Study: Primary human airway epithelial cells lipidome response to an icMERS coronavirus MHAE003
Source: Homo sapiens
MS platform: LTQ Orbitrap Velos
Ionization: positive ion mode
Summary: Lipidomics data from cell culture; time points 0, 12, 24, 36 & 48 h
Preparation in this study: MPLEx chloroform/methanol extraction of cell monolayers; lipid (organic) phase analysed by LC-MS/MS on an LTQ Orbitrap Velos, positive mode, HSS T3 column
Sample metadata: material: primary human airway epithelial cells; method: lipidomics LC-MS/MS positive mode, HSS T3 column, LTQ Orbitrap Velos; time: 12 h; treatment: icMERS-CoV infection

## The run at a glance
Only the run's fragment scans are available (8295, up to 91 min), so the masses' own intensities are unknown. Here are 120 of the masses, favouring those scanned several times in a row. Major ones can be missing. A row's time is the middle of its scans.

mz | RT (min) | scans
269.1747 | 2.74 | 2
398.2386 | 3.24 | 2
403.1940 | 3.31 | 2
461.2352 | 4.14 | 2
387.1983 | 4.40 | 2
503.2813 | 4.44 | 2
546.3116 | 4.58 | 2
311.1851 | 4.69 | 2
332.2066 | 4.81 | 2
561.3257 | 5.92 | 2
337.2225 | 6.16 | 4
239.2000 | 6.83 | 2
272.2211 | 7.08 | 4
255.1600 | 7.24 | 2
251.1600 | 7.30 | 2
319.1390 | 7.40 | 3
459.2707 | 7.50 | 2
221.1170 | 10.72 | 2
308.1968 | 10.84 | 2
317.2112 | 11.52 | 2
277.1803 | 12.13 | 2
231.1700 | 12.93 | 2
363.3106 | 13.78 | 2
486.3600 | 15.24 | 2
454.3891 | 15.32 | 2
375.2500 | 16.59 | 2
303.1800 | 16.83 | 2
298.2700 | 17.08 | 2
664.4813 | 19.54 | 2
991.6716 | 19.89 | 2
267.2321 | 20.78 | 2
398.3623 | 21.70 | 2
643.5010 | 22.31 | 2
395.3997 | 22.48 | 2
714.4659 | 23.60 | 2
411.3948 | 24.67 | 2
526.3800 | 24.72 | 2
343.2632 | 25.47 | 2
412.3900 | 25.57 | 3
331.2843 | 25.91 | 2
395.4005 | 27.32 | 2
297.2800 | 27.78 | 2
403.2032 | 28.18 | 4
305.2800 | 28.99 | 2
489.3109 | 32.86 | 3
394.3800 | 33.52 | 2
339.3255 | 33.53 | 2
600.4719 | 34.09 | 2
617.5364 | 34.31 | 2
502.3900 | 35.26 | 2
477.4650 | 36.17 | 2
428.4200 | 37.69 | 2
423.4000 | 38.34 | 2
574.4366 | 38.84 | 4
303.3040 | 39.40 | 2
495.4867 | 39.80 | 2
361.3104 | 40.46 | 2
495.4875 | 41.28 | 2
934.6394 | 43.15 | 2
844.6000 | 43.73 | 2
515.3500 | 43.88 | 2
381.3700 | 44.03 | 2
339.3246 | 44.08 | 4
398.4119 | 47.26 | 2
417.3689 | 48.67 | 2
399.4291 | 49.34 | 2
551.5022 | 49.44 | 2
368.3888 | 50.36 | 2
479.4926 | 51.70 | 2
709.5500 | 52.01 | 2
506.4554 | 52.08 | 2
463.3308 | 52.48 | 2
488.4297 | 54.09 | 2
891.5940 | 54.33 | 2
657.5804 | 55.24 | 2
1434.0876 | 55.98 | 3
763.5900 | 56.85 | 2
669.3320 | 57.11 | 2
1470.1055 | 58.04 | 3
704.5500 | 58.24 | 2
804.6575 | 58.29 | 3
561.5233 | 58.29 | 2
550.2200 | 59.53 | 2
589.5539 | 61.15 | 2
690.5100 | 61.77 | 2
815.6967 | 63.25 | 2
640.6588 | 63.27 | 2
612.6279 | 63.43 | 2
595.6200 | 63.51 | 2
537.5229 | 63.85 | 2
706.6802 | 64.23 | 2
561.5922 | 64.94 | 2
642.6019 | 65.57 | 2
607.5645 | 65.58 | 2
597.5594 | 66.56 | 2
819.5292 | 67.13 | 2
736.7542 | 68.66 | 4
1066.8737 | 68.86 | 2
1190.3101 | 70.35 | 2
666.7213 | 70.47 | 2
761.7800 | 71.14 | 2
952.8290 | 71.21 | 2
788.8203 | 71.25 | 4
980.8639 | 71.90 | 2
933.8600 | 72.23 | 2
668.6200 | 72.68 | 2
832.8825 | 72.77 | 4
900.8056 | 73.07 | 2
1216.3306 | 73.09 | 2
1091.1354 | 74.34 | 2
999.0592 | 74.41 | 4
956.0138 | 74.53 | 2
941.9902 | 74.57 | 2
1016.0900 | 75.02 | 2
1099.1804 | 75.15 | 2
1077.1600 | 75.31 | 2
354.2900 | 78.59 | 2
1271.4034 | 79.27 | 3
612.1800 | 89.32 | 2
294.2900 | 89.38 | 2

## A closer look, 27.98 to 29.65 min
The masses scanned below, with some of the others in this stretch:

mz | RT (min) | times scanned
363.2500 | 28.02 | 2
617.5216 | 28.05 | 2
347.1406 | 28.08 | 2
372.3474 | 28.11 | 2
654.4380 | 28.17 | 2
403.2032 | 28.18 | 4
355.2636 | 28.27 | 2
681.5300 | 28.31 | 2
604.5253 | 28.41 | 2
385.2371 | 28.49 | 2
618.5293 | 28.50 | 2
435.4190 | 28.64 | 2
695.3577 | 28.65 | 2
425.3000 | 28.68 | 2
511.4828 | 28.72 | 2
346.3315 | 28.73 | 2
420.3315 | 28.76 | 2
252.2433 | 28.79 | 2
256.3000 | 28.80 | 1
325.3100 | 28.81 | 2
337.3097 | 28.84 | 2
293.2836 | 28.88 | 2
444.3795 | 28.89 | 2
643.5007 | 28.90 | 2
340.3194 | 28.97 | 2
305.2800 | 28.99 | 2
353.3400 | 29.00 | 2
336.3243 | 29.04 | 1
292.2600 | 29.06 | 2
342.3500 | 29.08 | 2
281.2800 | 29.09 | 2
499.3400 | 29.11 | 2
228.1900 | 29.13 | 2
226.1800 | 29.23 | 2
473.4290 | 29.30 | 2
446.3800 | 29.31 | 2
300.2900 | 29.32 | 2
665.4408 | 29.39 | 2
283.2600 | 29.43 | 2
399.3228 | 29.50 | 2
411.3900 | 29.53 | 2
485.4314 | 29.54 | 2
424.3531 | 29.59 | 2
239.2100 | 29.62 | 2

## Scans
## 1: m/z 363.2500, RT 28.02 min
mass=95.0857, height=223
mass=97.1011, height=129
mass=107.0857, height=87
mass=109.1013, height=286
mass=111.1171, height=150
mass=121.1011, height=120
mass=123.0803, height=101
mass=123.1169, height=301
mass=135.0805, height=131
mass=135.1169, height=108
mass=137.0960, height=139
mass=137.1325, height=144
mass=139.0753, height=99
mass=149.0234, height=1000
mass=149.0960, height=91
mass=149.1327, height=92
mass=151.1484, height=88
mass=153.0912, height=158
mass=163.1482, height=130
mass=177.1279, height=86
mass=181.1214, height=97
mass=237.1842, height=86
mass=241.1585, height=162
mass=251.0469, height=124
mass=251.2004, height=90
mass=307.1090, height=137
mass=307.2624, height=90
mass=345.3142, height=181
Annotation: Tentative composition C22H35O4+. A better scan would help confirm this.
Annotated peaks: 95.0857: C7H11+ | 97.1011: C7H13+ | 107.0857: C8H11+ | 109.1013: C8H13+ | 111.1171: C8H15+ | 121.1011: C9H13+ | 123.0803: C8H11O+ | 123.1169: C9H15+ | 135.0805: C9H11O+ | 135.1169: C10H15+ | 137.0960: C9H13O+ | 137.1325: C10H17+ | 139.0753: C8H11O2+ | 149.0234: C8H5O3+ | 149.0960: C10H13O+ | 149.1327: C11H17+ | 151.1484: C11H19+ | 153.0912: C9H13O2+ | 163.1482: C12H19+ | 177.1279: C12H17O+ | 181.1214: C11H17O2+ | 237.1842: C15H25O2+ | 251.2004: C16H27O2+ | 307.2624: C20H35O2+ loss of C2O2

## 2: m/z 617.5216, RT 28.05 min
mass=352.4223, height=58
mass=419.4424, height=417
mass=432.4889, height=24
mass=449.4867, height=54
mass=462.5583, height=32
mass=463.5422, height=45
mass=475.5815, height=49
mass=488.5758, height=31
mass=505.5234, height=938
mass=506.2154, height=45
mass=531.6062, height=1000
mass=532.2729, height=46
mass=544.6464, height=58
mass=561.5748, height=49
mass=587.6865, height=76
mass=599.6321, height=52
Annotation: Reads as inorganic or metal-containing ion.

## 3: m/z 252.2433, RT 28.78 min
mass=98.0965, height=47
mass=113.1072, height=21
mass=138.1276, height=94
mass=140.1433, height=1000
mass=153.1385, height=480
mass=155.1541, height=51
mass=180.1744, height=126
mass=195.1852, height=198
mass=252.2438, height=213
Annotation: Likely formula C15H29N3 ([M+H]+, ion C15H30N3+).
Annotated peaks: 98.0965: C6H12N+ | 138.1276: C9H16N+ | 140.1433: C9H18N+ | 153.1385: C9H17N2+ loss of C6H13N | 155.1541: C9H19N2+ loss of C6H11N | 180.1744: C12H22N+ loss of C3H8N2 | 195.1852: C12H23N2+ loss of C3H7N | 252.2438: precursor

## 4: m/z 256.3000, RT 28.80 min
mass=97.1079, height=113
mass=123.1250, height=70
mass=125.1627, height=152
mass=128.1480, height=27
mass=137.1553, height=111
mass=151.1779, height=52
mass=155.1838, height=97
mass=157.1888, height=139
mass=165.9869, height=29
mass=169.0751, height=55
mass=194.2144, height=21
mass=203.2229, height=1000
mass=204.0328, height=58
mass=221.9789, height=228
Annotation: Tentative composition C17H38N+. A better scan would help confirm this. Some main peaks are unassigned, so the spectrum may be mixed.

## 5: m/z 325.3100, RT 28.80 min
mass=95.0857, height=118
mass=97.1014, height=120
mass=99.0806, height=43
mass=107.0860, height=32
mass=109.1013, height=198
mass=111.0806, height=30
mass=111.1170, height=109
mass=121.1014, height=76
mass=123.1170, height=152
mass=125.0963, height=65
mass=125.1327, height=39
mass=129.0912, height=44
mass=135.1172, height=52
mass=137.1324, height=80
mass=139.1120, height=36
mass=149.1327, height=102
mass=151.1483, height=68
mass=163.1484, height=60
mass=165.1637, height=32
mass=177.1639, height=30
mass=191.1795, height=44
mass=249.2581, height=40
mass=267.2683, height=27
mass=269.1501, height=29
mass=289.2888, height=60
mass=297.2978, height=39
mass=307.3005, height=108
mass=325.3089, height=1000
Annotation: Likely formula C21H40O2 ([M+H]+, ion C21H41O2+).
Annotated peaks: 95.0857: C7H11+ | 97.1014: C7H13+ | 99.0806: C6H11O+ | 107.0860: C8H11+ | 109.1013: C8H13+ | 111.0806: C7H11O+ | 111.1170: C8H15+ | 121.1014: C9H13+ | 123.1170: C9H15+ | 125.0963: C8H13O+ | 125.1327: C9H17+ | 129.0912: C7H13O2+ | 135.1172: C10H15+ | 137.1324: C10H17+ | 139.1120: C9H15O+ | 149.1327: C11H17+ | 151.1483: C11H19+ | 163.1484: C12H19+ | 165.1637: C12H21+ | 177.1639: C13H21+ | 249.2581: C18H33+ loss of C3H8O2 | 267.2683: C18H35O+ loss of C3H6O | 289.2888: C21H37+ loss of 2 H2O | 307.3005: C21H39O+ loss of H2O | 325.3089: precursor

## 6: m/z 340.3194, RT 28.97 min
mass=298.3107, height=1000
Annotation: The ion is C21H42NO2+.
Annotated peaks: 298.3107: C19H40NO+ loss of C2H2O

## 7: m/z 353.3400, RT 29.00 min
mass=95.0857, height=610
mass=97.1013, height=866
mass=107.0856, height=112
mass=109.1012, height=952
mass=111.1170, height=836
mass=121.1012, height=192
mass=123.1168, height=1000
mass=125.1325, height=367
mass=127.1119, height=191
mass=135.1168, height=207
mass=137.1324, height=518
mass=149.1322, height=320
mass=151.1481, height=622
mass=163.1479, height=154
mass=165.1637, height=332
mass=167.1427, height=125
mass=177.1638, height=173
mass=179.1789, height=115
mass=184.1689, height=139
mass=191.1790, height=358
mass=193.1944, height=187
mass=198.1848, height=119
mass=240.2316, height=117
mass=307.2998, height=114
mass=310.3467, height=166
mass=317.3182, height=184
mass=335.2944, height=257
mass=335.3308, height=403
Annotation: Likely formula C23H44O2 ([M+H]+, ion C23H45O2+).
Annotated peaks: 95.0857: C7H11+ | 97.1013: C7H13+ | 107.0856: C8H11+ | 109.1012: C8H13+ | 111.1170: C8H15+ | 121.1012: C9H13+ | 123.1168: C9H15+ | 125.1325: C9H17+ | 127.1119: C8H15O+ | 135.1168: C10H15+ | 137.1324: C10H17+ | 149.1322: C11H17+ | 151.1481: C11H19+ | 163.1479: C12H19+ | 165.1637: C12H21+ | 167.1427: C11H19O+ | 177.1638: C13H21+ | 179.1789: C13H23+ | 191.1790: C14H23+ | 193.1944: C14H25+ | 307.2998: C21H39O+ loss of C2H6O | 335.3308: C23H43O+ loss of H2O

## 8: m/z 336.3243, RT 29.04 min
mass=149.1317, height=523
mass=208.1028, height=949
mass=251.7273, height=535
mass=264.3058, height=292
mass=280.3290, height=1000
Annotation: The ion is C22H42NO+. A better scan would help confirm this. Some main peaks are unassigned, so the spectrum may be mixed.

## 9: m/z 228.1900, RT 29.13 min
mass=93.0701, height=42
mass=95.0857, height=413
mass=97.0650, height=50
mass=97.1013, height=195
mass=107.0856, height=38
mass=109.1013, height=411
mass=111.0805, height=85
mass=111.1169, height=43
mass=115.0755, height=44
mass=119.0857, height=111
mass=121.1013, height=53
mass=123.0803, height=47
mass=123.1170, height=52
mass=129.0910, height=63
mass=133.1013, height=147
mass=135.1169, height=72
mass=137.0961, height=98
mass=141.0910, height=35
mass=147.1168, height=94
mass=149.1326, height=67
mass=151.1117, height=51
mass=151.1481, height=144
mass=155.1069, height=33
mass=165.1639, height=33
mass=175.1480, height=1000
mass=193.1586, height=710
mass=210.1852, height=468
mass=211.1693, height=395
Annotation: No formula scored well. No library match.

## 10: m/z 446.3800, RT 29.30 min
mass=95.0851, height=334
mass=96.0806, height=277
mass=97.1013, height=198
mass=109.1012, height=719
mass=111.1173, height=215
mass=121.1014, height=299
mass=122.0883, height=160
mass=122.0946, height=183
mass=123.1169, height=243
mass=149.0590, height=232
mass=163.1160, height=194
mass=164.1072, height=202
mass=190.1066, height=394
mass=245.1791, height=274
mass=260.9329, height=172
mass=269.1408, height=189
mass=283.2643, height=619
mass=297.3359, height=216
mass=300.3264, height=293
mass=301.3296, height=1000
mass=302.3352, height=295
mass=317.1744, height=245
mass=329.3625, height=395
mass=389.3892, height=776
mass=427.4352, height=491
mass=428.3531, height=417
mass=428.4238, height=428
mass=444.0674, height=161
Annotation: Small ions: 123.1169 C9H15+, 121.1014 C9H13+, 111.1173 C8H15+, 109.1012 C8H13+, 97.1013 C7H13+, 96.0806 C6H10N+, 95.0851 C7H11+. No formula scored well. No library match.

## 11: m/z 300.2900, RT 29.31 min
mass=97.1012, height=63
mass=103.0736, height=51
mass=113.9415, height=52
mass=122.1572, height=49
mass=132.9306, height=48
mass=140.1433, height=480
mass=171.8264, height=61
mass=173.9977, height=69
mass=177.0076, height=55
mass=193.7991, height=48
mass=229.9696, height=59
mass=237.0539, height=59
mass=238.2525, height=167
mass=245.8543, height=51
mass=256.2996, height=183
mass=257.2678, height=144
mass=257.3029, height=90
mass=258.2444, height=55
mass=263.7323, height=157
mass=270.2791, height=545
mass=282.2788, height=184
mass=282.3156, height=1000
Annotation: Tentative composition C18H38NO2+.
Chance of each structure for C18H37NO2 [M+H]+: 2-[2-hydroxyethyl(tetradec-1-enyl)amino]ethanol, CCCCCCCCCCCCC=CN(CCO)CCO 14% | something else 86%
Annotated peaks: 97.1012: C7H13+ | 140.1433: C9H18N+ | 238.2525: C16H32N+ loss of C2H6O2 | 256.2996: C17H38N+ loss of CO2 | 258.2444: C15H32NO2+ loss of C3H6 | 270.2791: C17H36NO+ loss of CH2O | 282.2788: C18H36NO+ loss of H2O

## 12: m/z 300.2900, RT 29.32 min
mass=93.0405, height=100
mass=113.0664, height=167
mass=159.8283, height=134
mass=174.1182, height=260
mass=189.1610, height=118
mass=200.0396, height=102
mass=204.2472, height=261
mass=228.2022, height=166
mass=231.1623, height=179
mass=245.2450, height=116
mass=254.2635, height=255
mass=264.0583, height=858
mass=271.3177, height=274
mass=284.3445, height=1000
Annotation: Tentative composition C18H38NO2+. Some main peaks are unassigned, so the spectrum may be mixed.

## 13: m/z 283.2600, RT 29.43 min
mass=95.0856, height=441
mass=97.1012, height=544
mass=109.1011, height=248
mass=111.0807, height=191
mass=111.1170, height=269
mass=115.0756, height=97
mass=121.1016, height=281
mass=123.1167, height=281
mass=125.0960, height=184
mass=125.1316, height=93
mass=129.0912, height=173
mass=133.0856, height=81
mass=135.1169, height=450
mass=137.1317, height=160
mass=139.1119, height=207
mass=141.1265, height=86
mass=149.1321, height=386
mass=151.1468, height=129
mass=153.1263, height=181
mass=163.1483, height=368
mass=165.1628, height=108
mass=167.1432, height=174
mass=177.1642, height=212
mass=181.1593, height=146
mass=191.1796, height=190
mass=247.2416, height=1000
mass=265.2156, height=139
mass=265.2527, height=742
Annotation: No formula scored well. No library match.

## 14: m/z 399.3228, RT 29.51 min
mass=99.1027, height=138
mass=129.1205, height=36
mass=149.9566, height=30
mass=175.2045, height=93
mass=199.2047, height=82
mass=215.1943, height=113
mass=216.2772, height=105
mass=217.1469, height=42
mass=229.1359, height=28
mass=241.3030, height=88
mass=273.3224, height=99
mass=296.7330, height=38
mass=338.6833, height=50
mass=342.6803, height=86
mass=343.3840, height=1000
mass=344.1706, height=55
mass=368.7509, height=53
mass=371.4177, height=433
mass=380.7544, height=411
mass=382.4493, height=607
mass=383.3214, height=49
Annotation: Tentative composition C27H43O2+. A better scan would help confirm this. Some main peaks are unassigned, so the spectrum may be mixed.

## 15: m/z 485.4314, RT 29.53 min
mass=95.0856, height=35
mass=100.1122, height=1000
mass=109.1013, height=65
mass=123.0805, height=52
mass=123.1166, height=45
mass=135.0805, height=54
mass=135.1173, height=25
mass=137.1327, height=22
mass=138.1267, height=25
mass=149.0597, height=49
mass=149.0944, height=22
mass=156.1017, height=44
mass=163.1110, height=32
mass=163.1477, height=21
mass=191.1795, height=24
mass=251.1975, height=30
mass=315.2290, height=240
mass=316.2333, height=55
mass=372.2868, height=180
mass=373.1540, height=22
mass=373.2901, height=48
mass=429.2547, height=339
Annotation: Small ions: 109.1013 C8H13+, 100.1122 C6H14N+. No formula scored well. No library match.

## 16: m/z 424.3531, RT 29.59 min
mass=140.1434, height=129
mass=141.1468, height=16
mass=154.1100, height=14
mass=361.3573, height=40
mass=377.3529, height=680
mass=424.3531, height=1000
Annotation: Small ions: 140.1434 C9H18N+. Ranked ion formulas (unconfirmed): C24H46N3O3+, score 0.51. The first would be C24H45N3O3 as [M+H]+. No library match.

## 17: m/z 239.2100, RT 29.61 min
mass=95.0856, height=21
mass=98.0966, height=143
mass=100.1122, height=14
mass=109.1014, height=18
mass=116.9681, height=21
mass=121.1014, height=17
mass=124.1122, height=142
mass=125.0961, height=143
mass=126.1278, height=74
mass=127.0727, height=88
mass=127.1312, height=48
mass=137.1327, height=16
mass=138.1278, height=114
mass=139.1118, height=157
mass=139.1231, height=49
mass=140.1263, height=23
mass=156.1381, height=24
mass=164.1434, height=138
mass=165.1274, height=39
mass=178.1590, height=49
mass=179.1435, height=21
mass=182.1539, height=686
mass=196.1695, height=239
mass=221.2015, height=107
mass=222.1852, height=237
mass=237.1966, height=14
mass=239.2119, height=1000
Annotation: Likely formula C14H26N2O ([M+H]+, ion C14H27N2O+).
Annotated peaks: 98.0966: C6H12N+ | 124.1122: C8H14N+ | 125.0961: C8H13O+ | 126.1278: C8H16N+ | 138.1278: C9H16N+ | 139.1118: C9H15O+ | 139.1231: C8H15N2+ | 164.1434: C11H18N+ loss of C3H9NO | 165.1274: C11H17O+ loss of C3H10N2 | 178.1590: C12H20N+ loss of C2H7NO | 182.1539: C11H20NO+ loss of C3H7N | 196.1695: C12H22NO+ loss of C2H5N | 221.2015: C14H25N2+ loss of H2O | 222.1852: C14H24NO+ loss of NH3 | 239.2119: precursor

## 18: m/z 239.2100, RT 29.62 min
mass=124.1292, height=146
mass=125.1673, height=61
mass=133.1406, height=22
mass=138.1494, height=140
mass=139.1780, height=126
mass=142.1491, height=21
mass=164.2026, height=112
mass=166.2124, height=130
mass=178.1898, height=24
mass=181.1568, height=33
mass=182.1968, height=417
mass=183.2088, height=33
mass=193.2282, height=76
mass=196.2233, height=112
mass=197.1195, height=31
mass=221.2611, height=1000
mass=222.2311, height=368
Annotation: The ion is C14H27N2O+. A better scan would help confirm this. Some main peaks are unassigned, so the spectrum may be mixed.

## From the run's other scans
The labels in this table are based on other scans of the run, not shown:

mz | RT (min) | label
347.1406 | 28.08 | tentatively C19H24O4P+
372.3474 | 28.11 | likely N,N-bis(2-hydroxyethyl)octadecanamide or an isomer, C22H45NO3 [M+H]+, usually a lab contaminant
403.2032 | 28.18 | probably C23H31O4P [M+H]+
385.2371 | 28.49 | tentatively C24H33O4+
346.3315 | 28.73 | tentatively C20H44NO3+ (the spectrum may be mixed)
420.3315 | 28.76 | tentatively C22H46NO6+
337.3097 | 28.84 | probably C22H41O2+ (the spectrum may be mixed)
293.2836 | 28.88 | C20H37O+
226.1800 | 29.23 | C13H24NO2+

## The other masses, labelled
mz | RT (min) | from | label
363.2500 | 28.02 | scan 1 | tentatively C22H35O4+
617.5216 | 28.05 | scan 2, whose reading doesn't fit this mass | unknown
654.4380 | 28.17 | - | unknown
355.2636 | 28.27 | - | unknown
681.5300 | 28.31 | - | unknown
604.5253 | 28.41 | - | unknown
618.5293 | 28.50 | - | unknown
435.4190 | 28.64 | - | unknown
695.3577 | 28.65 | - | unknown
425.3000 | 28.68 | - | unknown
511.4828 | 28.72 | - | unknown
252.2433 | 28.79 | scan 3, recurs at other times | probably C15H29N3 [M+H]+ (perhaps background, or a peak's tail)
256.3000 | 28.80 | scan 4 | tentatively C17H38N+ (the spectrum may be mixed)
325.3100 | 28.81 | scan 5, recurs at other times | probably C21H40O2 [M+H]+ (perhaps background, or a peak's tail)
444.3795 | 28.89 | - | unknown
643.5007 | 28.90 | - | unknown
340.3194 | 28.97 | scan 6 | C21H42NO2+
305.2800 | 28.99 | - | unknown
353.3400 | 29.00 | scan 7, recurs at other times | probably C23H44O2 [M+H]+ (perhaps background, or a peak's tail)
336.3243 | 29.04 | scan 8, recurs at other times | probably C22H42NO+ (the spectrum may be mixed) (perhaps background, or a peak's tail)
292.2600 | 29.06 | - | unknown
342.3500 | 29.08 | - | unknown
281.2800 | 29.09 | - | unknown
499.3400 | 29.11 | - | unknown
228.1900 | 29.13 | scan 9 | unknown
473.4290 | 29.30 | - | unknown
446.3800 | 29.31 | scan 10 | unknown
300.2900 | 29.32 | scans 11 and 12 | tentatively C18H38NO2+
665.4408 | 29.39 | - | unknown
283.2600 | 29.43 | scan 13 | unknown
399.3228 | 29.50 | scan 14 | tentatively C27H43O2+ (the spectrum may be mixed)
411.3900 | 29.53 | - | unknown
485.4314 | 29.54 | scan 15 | unknown
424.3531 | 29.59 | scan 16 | unknown
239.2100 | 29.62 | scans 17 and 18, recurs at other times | probably C14H26N2O [M+H]+ (perhaps background, or a peak's tail)